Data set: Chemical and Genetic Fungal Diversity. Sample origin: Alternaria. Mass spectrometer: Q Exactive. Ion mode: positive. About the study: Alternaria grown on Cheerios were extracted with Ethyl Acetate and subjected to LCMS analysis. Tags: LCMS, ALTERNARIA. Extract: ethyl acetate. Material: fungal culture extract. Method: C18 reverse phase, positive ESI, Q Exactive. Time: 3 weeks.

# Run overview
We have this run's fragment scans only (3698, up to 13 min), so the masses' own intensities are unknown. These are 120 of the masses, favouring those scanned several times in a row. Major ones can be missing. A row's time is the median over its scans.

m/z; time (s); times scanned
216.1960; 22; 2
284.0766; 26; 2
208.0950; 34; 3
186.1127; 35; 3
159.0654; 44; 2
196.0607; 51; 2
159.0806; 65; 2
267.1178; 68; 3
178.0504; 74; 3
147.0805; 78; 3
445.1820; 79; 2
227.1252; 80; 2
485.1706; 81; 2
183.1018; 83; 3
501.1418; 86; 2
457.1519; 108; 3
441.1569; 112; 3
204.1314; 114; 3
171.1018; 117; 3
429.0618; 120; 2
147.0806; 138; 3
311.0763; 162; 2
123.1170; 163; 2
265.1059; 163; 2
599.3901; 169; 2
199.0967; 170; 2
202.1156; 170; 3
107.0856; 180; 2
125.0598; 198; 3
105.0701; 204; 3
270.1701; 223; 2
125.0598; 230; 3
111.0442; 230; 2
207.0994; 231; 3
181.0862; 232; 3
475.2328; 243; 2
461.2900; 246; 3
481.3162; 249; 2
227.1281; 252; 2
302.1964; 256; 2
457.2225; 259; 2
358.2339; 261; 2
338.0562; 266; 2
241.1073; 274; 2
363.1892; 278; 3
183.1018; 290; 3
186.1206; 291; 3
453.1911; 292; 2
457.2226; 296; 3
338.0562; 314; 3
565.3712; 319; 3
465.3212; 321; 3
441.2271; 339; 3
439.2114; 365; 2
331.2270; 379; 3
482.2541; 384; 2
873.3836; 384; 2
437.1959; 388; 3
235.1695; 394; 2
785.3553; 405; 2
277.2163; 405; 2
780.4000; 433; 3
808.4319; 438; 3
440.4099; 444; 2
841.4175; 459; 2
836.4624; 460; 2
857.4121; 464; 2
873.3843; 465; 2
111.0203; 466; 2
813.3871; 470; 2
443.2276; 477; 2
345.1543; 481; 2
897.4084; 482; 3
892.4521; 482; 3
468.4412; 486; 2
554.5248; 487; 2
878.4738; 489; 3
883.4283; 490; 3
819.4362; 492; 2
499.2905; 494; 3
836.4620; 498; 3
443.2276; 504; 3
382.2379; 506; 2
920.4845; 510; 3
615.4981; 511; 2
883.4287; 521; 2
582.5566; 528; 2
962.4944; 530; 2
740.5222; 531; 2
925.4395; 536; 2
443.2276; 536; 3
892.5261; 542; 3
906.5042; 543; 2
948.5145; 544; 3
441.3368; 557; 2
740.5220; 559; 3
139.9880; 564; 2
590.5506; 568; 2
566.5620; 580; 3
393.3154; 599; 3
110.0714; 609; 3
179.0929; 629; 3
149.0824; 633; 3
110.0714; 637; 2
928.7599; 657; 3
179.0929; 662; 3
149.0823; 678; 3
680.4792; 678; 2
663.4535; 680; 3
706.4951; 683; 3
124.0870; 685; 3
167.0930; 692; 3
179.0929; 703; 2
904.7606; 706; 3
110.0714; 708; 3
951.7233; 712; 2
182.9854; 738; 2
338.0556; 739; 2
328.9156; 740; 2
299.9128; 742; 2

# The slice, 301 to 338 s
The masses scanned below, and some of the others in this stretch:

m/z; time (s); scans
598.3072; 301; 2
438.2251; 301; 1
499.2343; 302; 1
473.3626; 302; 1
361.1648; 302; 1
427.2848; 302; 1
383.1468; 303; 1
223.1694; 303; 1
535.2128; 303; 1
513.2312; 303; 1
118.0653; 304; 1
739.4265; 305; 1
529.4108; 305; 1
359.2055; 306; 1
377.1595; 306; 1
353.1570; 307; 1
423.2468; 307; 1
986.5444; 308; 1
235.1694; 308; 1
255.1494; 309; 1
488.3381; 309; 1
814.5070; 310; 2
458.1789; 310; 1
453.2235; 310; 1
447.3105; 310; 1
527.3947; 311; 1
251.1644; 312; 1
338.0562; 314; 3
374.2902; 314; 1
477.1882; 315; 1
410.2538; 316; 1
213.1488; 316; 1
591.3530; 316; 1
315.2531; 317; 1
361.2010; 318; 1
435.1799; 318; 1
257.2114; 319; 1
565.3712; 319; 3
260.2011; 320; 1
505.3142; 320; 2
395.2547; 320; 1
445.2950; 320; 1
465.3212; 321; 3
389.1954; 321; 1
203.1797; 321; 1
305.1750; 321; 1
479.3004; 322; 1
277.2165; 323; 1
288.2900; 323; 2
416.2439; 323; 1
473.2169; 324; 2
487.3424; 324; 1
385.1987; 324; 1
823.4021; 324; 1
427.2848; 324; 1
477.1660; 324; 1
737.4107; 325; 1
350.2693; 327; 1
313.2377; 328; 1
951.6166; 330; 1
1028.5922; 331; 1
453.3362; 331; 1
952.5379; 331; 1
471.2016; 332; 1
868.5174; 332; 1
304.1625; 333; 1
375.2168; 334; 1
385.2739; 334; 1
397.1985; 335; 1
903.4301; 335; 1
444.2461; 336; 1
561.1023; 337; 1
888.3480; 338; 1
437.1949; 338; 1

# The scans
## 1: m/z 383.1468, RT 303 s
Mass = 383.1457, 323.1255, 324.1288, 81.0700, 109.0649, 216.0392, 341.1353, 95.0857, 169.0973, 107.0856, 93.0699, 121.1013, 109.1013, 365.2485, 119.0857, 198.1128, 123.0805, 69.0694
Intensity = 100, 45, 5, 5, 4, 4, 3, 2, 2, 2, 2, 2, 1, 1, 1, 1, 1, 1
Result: Ion C20H24NaO6+, likely [M+Na]+ of C20H24O6; structure open.
Peak assignments:
- 81.0700: C6H9+
- 95.0857: C7H11+
- 107.0856: C8H11+
- 109.0649: C7H9O+
- 323.1255: C18H20NaO4+
- 341.1353: C18H22NaO5+
- 383.1457: precursor

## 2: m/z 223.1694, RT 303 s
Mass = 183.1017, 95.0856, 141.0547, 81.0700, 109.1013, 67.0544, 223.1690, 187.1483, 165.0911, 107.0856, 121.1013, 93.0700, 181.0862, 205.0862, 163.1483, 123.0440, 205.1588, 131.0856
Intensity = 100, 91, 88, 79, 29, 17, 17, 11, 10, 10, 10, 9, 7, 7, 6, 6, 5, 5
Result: Composition C14H23O2+; not identified further.
Peak assignments:
- 67.0544: C5H7+
- 81.0700: C6H9+
- 93.0700: C7H9+
- 95.0856: C7H11+
- 107.0856: C8H11+
- 109.1013: C8H13+
- 123.0440: C7H7O2+
- 163.1483: C12H19+
- 165.0911: C10H13O2+
- 187.1483: C14H19+
- 205.1588: C14H21O+
- 223.1690: precursor

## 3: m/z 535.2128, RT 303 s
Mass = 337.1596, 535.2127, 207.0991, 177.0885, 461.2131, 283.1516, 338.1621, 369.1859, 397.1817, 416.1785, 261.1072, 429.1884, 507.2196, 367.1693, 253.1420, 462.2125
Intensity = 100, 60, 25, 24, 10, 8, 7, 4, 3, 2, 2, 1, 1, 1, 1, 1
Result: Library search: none. No confident formula.

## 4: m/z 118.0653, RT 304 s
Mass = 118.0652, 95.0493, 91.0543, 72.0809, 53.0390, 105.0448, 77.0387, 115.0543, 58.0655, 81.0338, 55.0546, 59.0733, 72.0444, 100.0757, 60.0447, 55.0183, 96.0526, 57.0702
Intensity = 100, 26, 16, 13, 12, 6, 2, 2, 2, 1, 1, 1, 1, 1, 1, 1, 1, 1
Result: Best ion formula, uncertain: C8H8N+.

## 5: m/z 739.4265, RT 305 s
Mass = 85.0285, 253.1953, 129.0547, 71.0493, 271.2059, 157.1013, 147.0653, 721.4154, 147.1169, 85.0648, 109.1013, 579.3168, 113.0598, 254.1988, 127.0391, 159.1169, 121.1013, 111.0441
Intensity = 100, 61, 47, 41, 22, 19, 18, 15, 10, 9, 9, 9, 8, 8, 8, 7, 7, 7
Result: Tentatively CC1OC(OC2C(OC3CCC4(C)C(=CCC5C4CCC4(C)C5CC5OC6(CCC(CO)CO6)C(C)C54)C3)OC(CO)C(O)C2O)C(O)C(O)C1O or a related isomer (C39H62O13, [M+H]+). Class: Steroids and steroid derivatives.
Peak assignments:
- 71.0493: C4H7O+
- 85.0285: C4H5O2+
- 85.0648: C5H9O+
- 109.1013: C8H13+
- 111.0441: C6H7O2+
- 113.0598: C6H9O2+
- 127.0391: C6H7O3+
- 129.0547: C6H9O3+
- 147.0653: C6H11O4+
- 147.1169: C11H15+
- 157.1013: C12H13+
- 159.1169: C12H15+
- 253.1953: C19H25+
- 271.2059: C19H27O+
- 579.3168: C31H47O10+
- 721.4154: C39H61O12+

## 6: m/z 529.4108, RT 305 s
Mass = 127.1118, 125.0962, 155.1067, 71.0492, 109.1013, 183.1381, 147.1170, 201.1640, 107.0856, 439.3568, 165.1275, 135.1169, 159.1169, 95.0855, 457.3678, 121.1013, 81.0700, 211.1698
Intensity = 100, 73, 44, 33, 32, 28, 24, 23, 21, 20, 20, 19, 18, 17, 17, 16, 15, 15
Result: Ion C30H57O7+, likely [M+H]+ of C30H56O7; structure open. Class: Prenol lipids.
Peak assignments:
- 71.0492: C4H7O+
- 81.0700: C6H9+
- 95.0855: C7H11+
- 107.0856: C8H11+
- 109.1013: C8H13+
- 125.0962: C8H13O+
- 127.1118: C8H15O+
- 135.1169: C10H15+
- 147.1170: C11H15+
- 155.1067: C9H15O2+
- 159.1169: C12H15+
- 165.1275: C11H17O+
- 183.1381: C11H19O2+
- 201.1640: C15H21+
- 211.1698: C13H23O2+
- 439.3568: C30H47O2+
- 457.3678: C30H49O3+

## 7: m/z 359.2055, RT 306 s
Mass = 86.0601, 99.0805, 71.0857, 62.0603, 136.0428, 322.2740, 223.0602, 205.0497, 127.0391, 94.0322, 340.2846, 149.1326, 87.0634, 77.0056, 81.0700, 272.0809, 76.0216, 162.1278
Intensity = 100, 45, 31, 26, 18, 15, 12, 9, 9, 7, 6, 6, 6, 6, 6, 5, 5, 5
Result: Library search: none. No confident formula. Fragments with one fitting formula: 149.1326 C11H17+, 127.0391 C6H7O3+, 99.0805 C6H11O+, 86.0601 C4H8NO+, 81.0700 C6H9+, 71.0857 C5H11+, 62.0603 C2H8NO+.

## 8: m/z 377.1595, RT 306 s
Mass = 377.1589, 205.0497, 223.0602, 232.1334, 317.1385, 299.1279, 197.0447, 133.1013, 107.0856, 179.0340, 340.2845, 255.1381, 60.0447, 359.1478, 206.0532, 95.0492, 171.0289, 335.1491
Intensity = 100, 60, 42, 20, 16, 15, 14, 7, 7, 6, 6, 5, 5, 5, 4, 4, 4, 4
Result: Ion C20H25O7+, likely [M+H]+ of C20H24O7; structure open.
Peak assignments:
- 95.0492: C6H7O+
- 107.0856: C8H11+
- 133.1013: C10H13+
- 171.0289: C7H7O5+
- 179.0340: C9H7O4+
- 197.0447: C9H9O5+
- 205.0497: C11H9O4+
- 223.0602: C11H11O5+
- 255.1381: C17H19O2+
- 299.1279: C18H19O4+
- 317.1385: C18H21O5+
- 335.1491: C18H23O6+
- 377.1589: precursor

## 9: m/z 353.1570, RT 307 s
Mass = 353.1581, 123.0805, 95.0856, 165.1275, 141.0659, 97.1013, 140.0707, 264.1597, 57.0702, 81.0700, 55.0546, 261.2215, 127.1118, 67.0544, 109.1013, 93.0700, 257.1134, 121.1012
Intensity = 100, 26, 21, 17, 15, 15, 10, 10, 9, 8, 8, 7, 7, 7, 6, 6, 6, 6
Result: Best ion formula, uncertain: C16H26NaO7+. A better scan would help confirm this.
Peak assignments:
- 55.0546: C4H7+
- 57.0702: C4H9+
- 67.0544: C5H7+
- 81.0700: C6H9+
- 93.0700: C7H9+
- 95.0856: C7H11+
- 97.1013: C7H13+
- 109.1013: C8H13+
- 123.0805: C8H11O+
- 127.1118: C8H15O+
- 165.1275: C11H17O+
- 353.1581: precursor

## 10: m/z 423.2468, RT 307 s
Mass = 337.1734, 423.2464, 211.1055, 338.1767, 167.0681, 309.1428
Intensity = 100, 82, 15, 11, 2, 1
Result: Best ion formula, uncertain: C20H36N2NaO6+. Another ion of the same compound would help confirm this.
Peak assignments:
- 211.1055: C8H16N2NaO3+
- 337.1734: C15H26N2NaO5+
- 423.2464: precursor

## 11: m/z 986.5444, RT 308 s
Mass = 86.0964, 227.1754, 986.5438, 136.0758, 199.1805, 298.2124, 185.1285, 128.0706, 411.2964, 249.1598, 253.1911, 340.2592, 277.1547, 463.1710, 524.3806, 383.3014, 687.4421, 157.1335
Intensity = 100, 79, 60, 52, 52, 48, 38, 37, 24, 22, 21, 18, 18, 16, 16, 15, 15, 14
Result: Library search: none. No confident formula. Fragments with one fitting formula: 157.1335 C8H17N2O+, 136.0758 C8H10NO+, 128.0706 C6H10NO2+, 86.0964 C5H12N+. Commonly read as 136.0758 (tyrosine immonium), 86.0964 (leucine or isoleucine immonium), though other structures fit.

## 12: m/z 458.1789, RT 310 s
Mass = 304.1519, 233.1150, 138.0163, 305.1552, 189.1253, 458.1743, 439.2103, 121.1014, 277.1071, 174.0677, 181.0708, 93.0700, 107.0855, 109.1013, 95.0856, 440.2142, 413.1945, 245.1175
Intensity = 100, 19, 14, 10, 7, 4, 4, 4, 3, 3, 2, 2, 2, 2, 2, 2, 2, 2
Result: Best ion formula, uncertain: C22H29NNaO8+. Another ion of the same compound would help confirm this.
Peak assignments:
- 138.0163: C4H5NNaO3+
- 189.1253: C11H18NaO+
- 233.1150: C12H18NaO3+
- 304.1519: C15H23NNaO4+
- 458.1743: precursor

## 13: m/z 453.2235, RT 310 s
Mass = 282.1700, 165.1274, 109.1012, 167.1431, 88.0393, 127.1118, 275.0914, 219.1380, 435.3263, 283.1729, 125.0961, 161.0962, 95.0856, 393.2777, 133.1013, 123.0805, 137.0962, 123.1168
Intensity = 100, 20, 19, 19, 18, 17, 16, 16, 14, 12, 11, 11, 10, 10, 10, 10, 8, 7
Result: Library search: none. Candidate ion formulas, none certain: C22H33N2O8+, score 0.59. Under C22H33N2O8+: assigned product ions: 282.1700 C15H24NO4+, 275.0914 C15H15O5+, 219.1380 C14H19O2+, 167.1431 C11H19O+, 165.1274 C11H17O+, 161.0962 C11H13O+, 137.0962 C9H13O+, 133.1013 C10H13+, 127.1118 C8H15O+, 125.0961 C8H13O+, 123.1168 C9H15+, 123.0805 C8H11O+, 109.1012 C8H13+, 95.0856 C7H11+, 88.0393 C3H6NO2+.

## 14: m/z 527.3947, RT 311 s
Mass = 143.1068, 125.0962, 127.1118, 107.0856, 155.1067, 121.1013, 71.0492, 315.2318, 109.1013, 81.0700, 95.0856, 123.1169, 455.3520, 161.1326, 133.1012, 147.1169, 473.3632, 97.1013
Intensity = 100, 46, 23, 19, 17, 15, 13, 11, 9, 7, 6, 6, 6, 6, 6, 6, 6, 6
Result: Ion C30H55O7+, likely [M+H]+ of C30H54O7; structure open. Class: Prenol lipids.
Peak assignments:
- 71.0492: C4H7O+
- 81.0700: C6H9+
- 95.0856: C7H11+
- 97.1013: C7H13+
- 107.0856: C8H11+
- 109.1013: C8H13+
- 123.1169: C9H15+
- 125.0962: C8H13O+
- 127.1118: C8H15O+
- 133.1012: C10H13+
- 143.1068: C8H15O2+
- 147.1169: C11H15+
- 155.1067: C9H15O2+
- 161.1326: C12H17+
- 455.3520: C30H47O3+
- 473.3632: C30H49O4+

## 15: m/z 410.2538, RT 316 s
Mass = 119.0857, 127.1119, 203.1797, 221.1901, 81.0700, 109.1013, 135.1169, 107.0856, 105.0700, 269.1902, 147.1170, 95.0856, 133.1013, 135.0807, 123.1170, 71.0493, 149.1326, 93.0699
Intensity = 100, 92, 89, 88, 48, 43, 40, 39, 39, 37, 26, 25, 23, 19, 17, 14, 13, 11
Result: Composition C22H36NO6+; not identified further. Class: Prenol lipids.
Peak assignments:
- 71.0493: C4H7O+
- 81.0700: C6H9+
- 93.0699: C7H9+
- 95.0856: C7H11+
- 105.0700: C8H9+
- 107.0856: C8H11+
- 109.1013: C8H13+
- 119.0857: C9H11+
- 123.1170: C9H15+
- 127.1119: C8H15O+
- 133.1013: C10H13+
- 135.0807: C9H11O+
- 135.1169: C10H15+
- 147.1170: C11H15+
- 149.1326: C11H17+
- 203.1797: C15H23+
- 221.1901: C15H25O+
- 269.1902: C19H25O+

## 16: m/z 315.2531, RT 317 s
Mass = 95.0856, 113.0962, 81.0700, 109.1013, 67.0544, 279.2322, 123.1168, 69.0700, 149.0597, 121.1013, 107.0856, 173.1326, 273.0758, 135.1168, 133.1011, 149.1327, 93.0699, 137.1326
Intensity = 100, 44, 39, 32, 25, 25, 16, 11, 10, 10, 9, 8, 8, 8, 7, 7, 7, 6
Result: Ion C18H35O4+, likely [M+H]+ of C18H34O4; structure open. Class: Fatty Acyls.
Peak assignments:
- 67.0544: C5H7+
- 69.0700: C5H9+
- 81.0700: C6H9+
- 93.0699: C7H9+
- 95.0856: C7H11+
- 107.0856: C8H11+
- 109.1013: C8H13+
- 113.0962: C7H13O+
- 123.1168: C9H15+
- 133.1011: C10H13+
- 135.1168: C10H15+
- 137.1326: C10H17+
- 149.1327: C11H17+
- 173.1326: C13H17+
- 279.2322: C18H31O2+

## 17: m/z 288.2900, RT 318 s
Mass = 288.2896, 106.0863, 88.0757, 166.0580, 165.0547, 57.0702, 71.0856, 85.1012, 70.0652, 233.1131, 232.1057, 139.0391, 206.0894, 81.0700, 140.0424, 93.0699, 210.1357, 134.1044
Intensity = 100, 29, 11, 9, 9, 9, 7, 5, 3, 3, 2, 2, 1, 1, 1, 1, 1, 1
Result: Composition C17H38NO2+; not identified further.
Peak assignments:
- 57.0702: C4H9+
- 70.0652: C4H8N+
- 71.0856: C5H11+
- 85.1012: C6H13+
- 88.0757: C4H10NO+
- 106.0863: C4H12NO2+
- 288.2896: precursor

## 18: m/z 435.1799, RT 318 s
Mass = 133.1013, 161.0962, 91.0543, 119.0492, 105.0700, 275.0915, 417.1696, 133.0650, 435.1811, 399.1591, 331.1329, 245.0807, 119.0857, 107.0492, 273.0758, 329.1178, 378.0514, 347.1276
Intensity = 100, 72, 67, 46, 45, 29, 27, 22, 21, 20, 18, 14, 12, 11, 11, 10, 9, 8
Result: Best ion formula, uncertain: C26H27O6+.
Peak assignments:
- 91.0543: C7H7+
- 105.0700: C8H9+
- 107.0492: C7H7O+
- 119.0492: C8H7O+
- 119.0857: C9H11+
- 133.0650: C9H9O+
- 133.1013: C10H13+
- 161.0962: C11H13O+
- 245.0807: C14H13O4+
- 273.0758: C15H13O5+
- 275.0915: C15H15O5+
- 329.1178: C22H17O3+
- 331.1329: C22H19O3+
- 347.1276: C22H19O4+
- 399.1591: C26H23O4+
- 417.1696: C26H25O5+
- 435.1811: precursor

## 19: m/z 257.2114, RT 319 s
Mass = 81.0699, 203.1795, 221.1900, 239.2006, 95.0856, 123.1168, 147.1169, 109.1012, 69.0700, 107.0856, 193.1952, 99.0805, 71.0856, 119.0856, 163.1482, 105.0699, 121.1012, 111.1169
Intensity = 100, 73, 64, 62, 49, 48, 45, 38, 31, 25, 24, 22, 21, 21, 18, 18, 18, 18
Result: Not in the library, but it fragments like 16-hydroxypalmitic acid (O=C(O)CCCCCCCCCCCCCCCO) offset by -16.0313 = -CH4. Likely C15H28O3, observed as [M+H]+. The scaffold is a hypothesis.
Peak assignments:
- 69.0700: C5H9+
- 71.0856: C5H11+
- 81.0699: C6H9+
- 95.0856: C7H11+
- 99.0805: C6H11O+
- 105.0699: C8H9+
- 107.0856: C8H11+
- 109.1012: C8H13+
- 111.1169: C8H15+
- 119.0856: C9H11+
- 123.1168: C9H15+
- 163.1482: C12H19+
- 203.1795: C15H23+
- 221.1900: C15H25O+
- 239.2006: C15H27O2+

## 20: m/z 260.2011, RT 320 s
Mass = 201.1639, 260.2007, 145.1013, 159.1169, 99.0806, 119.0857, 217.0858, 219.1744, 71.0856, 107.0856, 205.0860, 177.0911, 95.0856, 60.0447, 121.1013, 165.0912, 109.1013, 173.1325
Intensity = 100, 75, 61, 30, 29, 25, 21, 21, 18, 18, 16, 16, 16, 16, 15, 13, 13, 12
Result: Best ion formula, uncertain: C17H26NO+.
Peak assignments:
- 60.0447: C2H6NO+
- 71.0856: C5H11+
- 95.0856: C7H11+
- 99.0806: C6H11O+
- 107.0856: C8H11+
- 109.1013: C8H13+
- 119.0857: C9H11+
- 145.1013: C11H13+
- 159.1169: C12H15+
- 173.1325: C13H17+
- 201.1639: C15H21+
- 219.1744: C15H23O+
- 260.2007: precursor

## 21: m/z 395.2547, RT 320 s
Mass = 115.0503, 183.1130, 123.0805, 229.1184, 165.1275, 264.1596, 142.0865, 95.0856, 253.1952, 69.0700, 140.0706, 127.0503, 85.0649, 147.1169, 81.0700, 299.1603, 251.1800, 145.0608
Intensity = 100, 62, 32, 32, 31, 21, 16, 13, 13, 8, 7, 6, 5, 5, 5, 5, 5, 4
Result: Best ion formula, uncertain: C24H36NaO3+. Another ion of the same compound would help confirm this.

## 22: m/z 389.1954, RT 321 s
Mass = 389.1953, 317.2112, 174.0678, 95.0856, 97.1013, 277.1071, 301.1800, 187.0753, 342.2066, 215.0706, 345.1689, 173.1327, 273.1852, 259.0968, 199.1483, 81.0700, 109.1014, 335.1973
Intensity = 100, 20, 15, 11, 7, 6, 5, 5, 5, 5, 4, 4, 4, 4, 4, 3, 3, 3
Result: Ion C22H29O6+, likely [M+H]+ of C22H28O6; structure open.
Peak assignments:
- 81.0700: C6H9+
- 95.0856: C7H11+
- 97.1013: C7H13+
- 109.1014: C8H13+
- 173.1327: C13H17+
- 174.0678: C11H10O2+•
- 187.0753: C12H11O2+
- 199.1483: C15H19+
- 215.0706: C13H11O3+
- 259.0968: C15H15O4+
- 273.1852: C18H25O2+
- 277.1071: C15H17O5+
- 301.1800: C19H25O3+
- 317.2112: C20H29O3+
- 345.1689: C20H25O5+
- 389.1953: precursor
Chance of each structure for C22H28O6 [M+H]+:
- CCCCCCC(=O)C1C(=O)OC2(C)C(=O)C=C3C=C(CC(C)O)OC=C3C12 (in silico) 0.10
- other 0.90

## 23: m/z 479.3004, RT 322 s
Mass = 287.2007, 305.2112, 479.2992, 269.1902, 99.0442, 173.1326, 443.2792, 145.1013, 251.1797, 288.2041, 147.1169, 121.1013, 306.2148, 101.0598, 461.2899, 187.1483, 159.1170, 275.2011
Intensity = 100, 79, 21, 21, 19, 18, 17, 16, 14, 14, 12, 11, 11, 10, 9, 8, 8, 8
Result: Composition C27H43O7+; not identified further. Class: Steroids and steroid derivatives.
Peak assignments:
- 99.0442: C5H7O2+
- 101.0598: C5H9O2+
- 145.1013: C11H13+
- 147.1169: C11H15+
- 159.1170: C12H15+
- 173.1326: C13H17+
- 187.1483: C14H19+
- 251.1797: C19H23+
- 269.1902: C19H25O+
- 275.2011: C18H27O2+
- 287.2007: C19H27O2+
- 305.2112: C19H29O3+
- 443.2792: C27H39O5+
- 461.2899: C27H41O6+
- 479.2992: precursor

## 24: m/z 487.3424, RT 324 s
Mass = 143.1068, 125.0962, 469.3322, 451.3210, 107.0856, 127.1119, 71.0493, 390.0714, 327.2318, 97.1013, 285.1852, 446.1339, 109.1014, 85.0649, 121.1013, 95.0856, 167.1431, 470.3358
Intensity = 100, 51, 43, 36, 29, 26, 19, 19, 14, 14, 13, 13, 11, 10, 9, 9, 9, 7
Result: Ion C30H47O5+, likely [M+H]+ of C30H46O5; structure open.
Peak assignments:
- 71.0493: C4H7O+
- 85.0649: C5H9O+
- 95.0856: C7H11+
- 97.1013: C7H13+
- 107.0856: C8H11+
- 109.1014: C8H13+
- 125.0962: C8H13O+
- 127.1119: C8H15O+
- 143.1068: C8H15O2+
- 167.1431: C11H19O+
- 285.1852: C19H25O2+
- 327.2318: C22H31O2+
- 451.3210: C30H43O3+
- 469.3322: C30H45O4+

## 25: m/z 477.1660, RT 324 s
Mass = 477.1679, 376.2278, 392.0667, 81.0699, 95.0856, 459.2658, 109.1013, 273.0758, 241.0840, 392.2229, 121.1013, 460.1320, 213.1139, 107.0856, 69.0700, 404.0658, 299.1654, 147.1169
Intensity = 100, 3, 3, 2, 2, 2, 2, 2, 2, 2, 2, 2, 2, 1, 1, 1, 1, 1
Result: Best ion formula, uncertain: C24H31KNaO6+. Another ion of the same compound would help confirm this.
Peak assignments:
- 69.0700: C5H9+
- 81.0699: C6H9+
- 95.0856: C7H11+
- 107.0856: C8H11+
- 109.1013: C8H13+
- 147.1169: C11H15+
- 477.1679: precursor

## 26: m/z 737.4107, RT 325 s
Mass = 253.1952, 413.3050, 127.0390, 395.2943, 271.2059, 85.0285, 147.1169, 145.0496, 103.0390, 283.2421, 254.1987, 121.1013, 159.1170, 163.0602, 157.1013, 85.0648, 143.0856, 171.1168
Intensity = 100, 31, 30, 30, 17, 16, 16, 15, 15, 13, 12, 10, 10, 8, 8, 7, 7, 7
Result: Composition C39H61O13+; not identified further. Class: Steroids and steroid derivatives.
Peak assignments:
- 85.0285: C4H5O2+
- 85.0648: C5H9O+
- 103.0390: C4H7O3+
- 127.0390: C6H7O3+
- 143.0856: C11H11+
- 145.0496: C6H9O4+
- 147.1169: C11H15+
- 157.1013: C12H13+
- 159.1170: C12H15+
- 163.0602: C6H11O5+
- 171.1168: C13H15+
- 253.1952: C19H25+
- 271.2059: C19H27O+
- 283.2421: C21H31+
- 395.2943: C27H39O2+
- 413.3050: C27H41O3+

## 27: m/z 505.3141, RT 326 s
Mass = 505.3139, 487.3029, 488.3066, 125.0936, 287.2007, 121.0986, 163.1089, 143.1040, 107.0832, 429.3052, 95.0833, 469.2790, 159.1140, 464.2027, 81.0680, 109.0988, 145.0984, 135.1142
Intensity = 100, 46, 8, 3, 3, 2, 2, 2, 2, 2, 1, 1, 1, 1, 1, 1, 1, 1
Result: Ion C27H46NaO7+, likely [M+Na]+ of C27H46O7; structure open. Class: Steroids and steroid derivatives.
Peak assignments:
- 125.0936: C6H14NaO+
- 287.2007: C19H27O2+
- 487.3029: C27H44NaO6+
- 505.3139: precursor

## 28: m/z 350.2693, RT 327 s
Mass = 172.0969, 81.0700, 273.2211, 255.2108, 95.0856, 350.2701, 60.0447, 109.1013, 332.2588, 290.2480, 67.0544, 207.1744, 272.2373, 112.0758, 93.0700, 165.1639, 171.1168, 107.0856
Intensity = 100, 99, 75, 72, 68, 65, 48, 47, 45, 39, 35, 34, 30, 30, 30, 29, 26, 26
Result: Composition C21H36NO3+; not identified further.
Peak assignments:
- 60.0447: C2H6NO+
- 67.0544: C5H7+
- 81.0700: C6H9+
- 93.0700: C7H9+
- 95.0856: C7H11+
- 107.0856: C8H11+
- 109.1013: C8H13+
- 112.0758: C6H10NO+
- 165.1639: C12H21+
- 171.1168: C13H15+
- 172.0969: C8H14NO3+
- 207.1744: C14H23O+
- 255.2108: C19H27+
- 272.2373: C19H30N+
- 273.2211: C19H29O+
- 290.2480: C19H32NO+
- 332.2588: C21H34NO2+
- 350.2701: precursor

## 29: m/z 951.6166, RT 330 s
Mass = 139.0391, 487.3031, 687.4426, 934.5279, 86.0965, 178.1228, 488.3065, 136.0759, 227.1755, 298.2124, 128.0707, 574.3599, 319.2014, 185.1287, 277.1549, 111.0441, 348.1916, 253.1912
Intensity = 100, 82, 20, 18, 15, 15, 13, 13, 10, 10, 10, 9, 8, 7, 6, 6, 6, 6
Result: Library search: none. No confident formula. Fragments with one fitting formula: 139.0391 C7H7O3+, 136.0759 C8H10NO+, 128.0707 C6H10NO2+, 111.0441 C6H7O2+, 86.0965 C5H12N+. Commonly read as 86.0965 (leucine or isoleucine immonium), though other structures fit.

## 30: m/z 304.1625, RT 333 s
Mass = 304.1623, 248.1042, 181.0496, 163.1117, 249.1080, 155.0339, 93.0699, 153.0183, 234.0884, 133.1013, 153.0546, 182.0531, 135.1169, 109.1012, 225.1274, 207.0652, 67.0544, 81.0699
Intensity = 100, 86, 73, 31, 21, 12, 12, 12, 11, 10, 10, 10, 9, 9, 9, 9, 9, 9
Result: Ion C18H23O4+, likely [M+H]+ of C18H22O4; structure open. What was isolated is the M+1 isotope of that ion.

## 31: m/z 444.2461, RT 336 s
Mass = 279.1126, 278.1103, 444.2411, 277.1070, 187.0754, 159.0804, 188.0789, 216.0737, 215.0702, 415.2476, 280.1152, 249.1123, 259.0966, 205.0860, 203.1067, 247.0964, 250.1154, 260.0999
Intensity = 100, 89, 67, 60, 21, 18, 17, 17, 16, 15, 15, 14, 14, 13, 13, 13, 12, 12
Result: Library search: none. No confident formula.

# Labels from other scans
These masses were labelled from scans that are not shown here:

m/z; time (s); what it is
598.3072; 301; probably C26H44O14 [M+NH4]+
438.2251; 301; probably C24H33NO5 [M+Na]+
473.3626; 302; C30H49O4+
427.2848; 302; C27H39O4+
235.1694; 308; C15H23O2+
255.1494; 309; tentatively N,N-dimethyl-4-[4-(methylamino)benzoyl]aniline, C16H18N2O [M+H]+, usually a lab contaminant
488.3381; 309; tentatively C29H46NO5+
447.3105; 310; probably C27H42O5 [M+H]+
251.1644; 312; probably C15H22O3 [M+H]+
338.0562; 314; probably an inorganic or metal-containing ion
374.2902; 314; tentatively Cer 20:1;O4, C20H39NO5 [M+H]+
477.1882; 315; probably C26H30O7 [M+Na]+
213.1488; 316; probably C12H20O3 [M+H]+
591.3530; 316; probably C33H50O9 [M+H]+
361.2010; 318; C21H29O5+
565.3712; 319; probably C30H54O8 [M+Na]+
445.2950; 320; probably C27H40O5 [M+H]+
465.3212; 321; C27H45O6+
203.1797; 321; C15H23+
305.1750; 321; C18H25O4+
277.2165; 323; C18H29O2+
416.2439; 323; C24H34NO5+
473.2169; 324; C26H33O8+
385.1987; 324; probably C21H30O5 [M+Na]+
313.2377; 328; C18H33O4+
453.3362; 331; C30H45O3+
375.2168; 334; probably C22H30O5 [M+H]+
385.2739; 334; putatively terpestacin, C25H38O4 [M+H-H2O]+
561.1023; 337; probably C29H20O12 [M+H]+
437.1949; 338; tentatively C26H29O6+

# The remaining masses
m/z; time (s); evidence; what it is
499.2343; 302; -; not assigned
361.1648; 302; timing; probably [M+H]+ of the molecule that gives 383.1468 (C20H24O6)
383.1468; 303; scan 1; probably C20H24O6 [M+Na]+
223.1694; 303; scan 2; C14H23O2+
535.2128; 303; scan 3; not assigned
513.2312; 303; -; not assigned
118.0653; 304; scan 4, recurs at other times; tentatively C8H8N+ (perhaps background, or a peak's tail)
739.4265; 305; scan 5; tentatively CC1OC(OC2C(OC3CCC4(C)C(=CCC5C4CCC4(C)C5CC5OC6(CCC(CO)CO6)C(C)C54)C3)OC(CO)C(O)C2O)C(O)C(O)C1O or an isomer, C39H62O13 [M+H]+
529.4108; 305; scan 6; probably C30H56O7 [M+H]+
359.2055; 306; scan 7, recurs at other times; not assigned (perhaps background, or a peak's tail)
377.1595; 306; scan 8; probably C20H24O7 [M+H]+
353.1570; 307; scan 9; tentatively C16H26NaO7+
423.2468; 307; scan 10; tentatively C20H36N2NaO6+
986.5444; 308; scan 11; not assigned
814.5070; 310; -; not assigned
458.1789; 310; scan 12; tentatively C22H29NNaO8+
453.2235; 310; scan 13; not assigned
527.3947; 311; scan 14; probably C30H54O7 [M+H]+
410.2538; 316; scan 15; C22H36NO6+
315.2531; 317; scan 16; probably C18H34O4 [M+H]+
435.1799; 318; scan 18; tentatively C26H27O6+
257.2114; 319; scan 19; probably C15H28O3 [M+H]+
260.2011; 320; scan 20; tentatively C17H26NO+
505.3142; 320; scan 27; probably C27H46O7 [M+Na]+
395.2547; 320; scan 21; tentatively C24H36NaO3+
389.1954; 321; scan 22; probably C22H28O6 [M+H]+
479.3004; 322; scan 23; C27H43O7+
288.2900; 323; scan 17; C17H38NO2+
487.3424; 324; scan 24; probably C30H46O5 [M+H]+
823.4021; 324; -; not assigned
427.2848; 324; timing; probably [M+H-H2O]+ of the molecule that gives 445.2950 (C27H40O5)
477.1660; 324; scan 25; tentatively C24H31KNaO6+
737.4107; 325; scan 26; C39H61O13+
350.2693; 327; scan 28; C21H36NO3+
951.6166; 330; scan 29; not assigned
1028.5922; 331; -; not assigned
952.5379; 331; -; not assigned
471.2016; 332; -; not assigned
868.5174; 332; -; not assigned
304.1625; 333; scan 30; perhaps an isotope peak of C18H23O4+
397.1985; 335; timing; probably [M+Na]+ of the molecule that gives 375.2168 (C22H30O5)
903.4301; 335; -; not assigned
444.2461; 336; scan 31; not assigned
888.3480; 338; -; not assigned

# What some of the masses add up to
- At 303 s, 2 masses probably come from one molecule, C20H24O6: 383.1468 [M+Na]+ and 361.1648 [M+H]+.
- At 320 s, 2 masses probably come from one molecule, C27H40O5: 445.2950 [M+H]+ and 427.2848 [M+H-H2O]+.
- At 334 s, 2 masses probably come from one molecule, C22H30O5: 375.2168 [M+H]+ and 397.1985 [M+Na]+.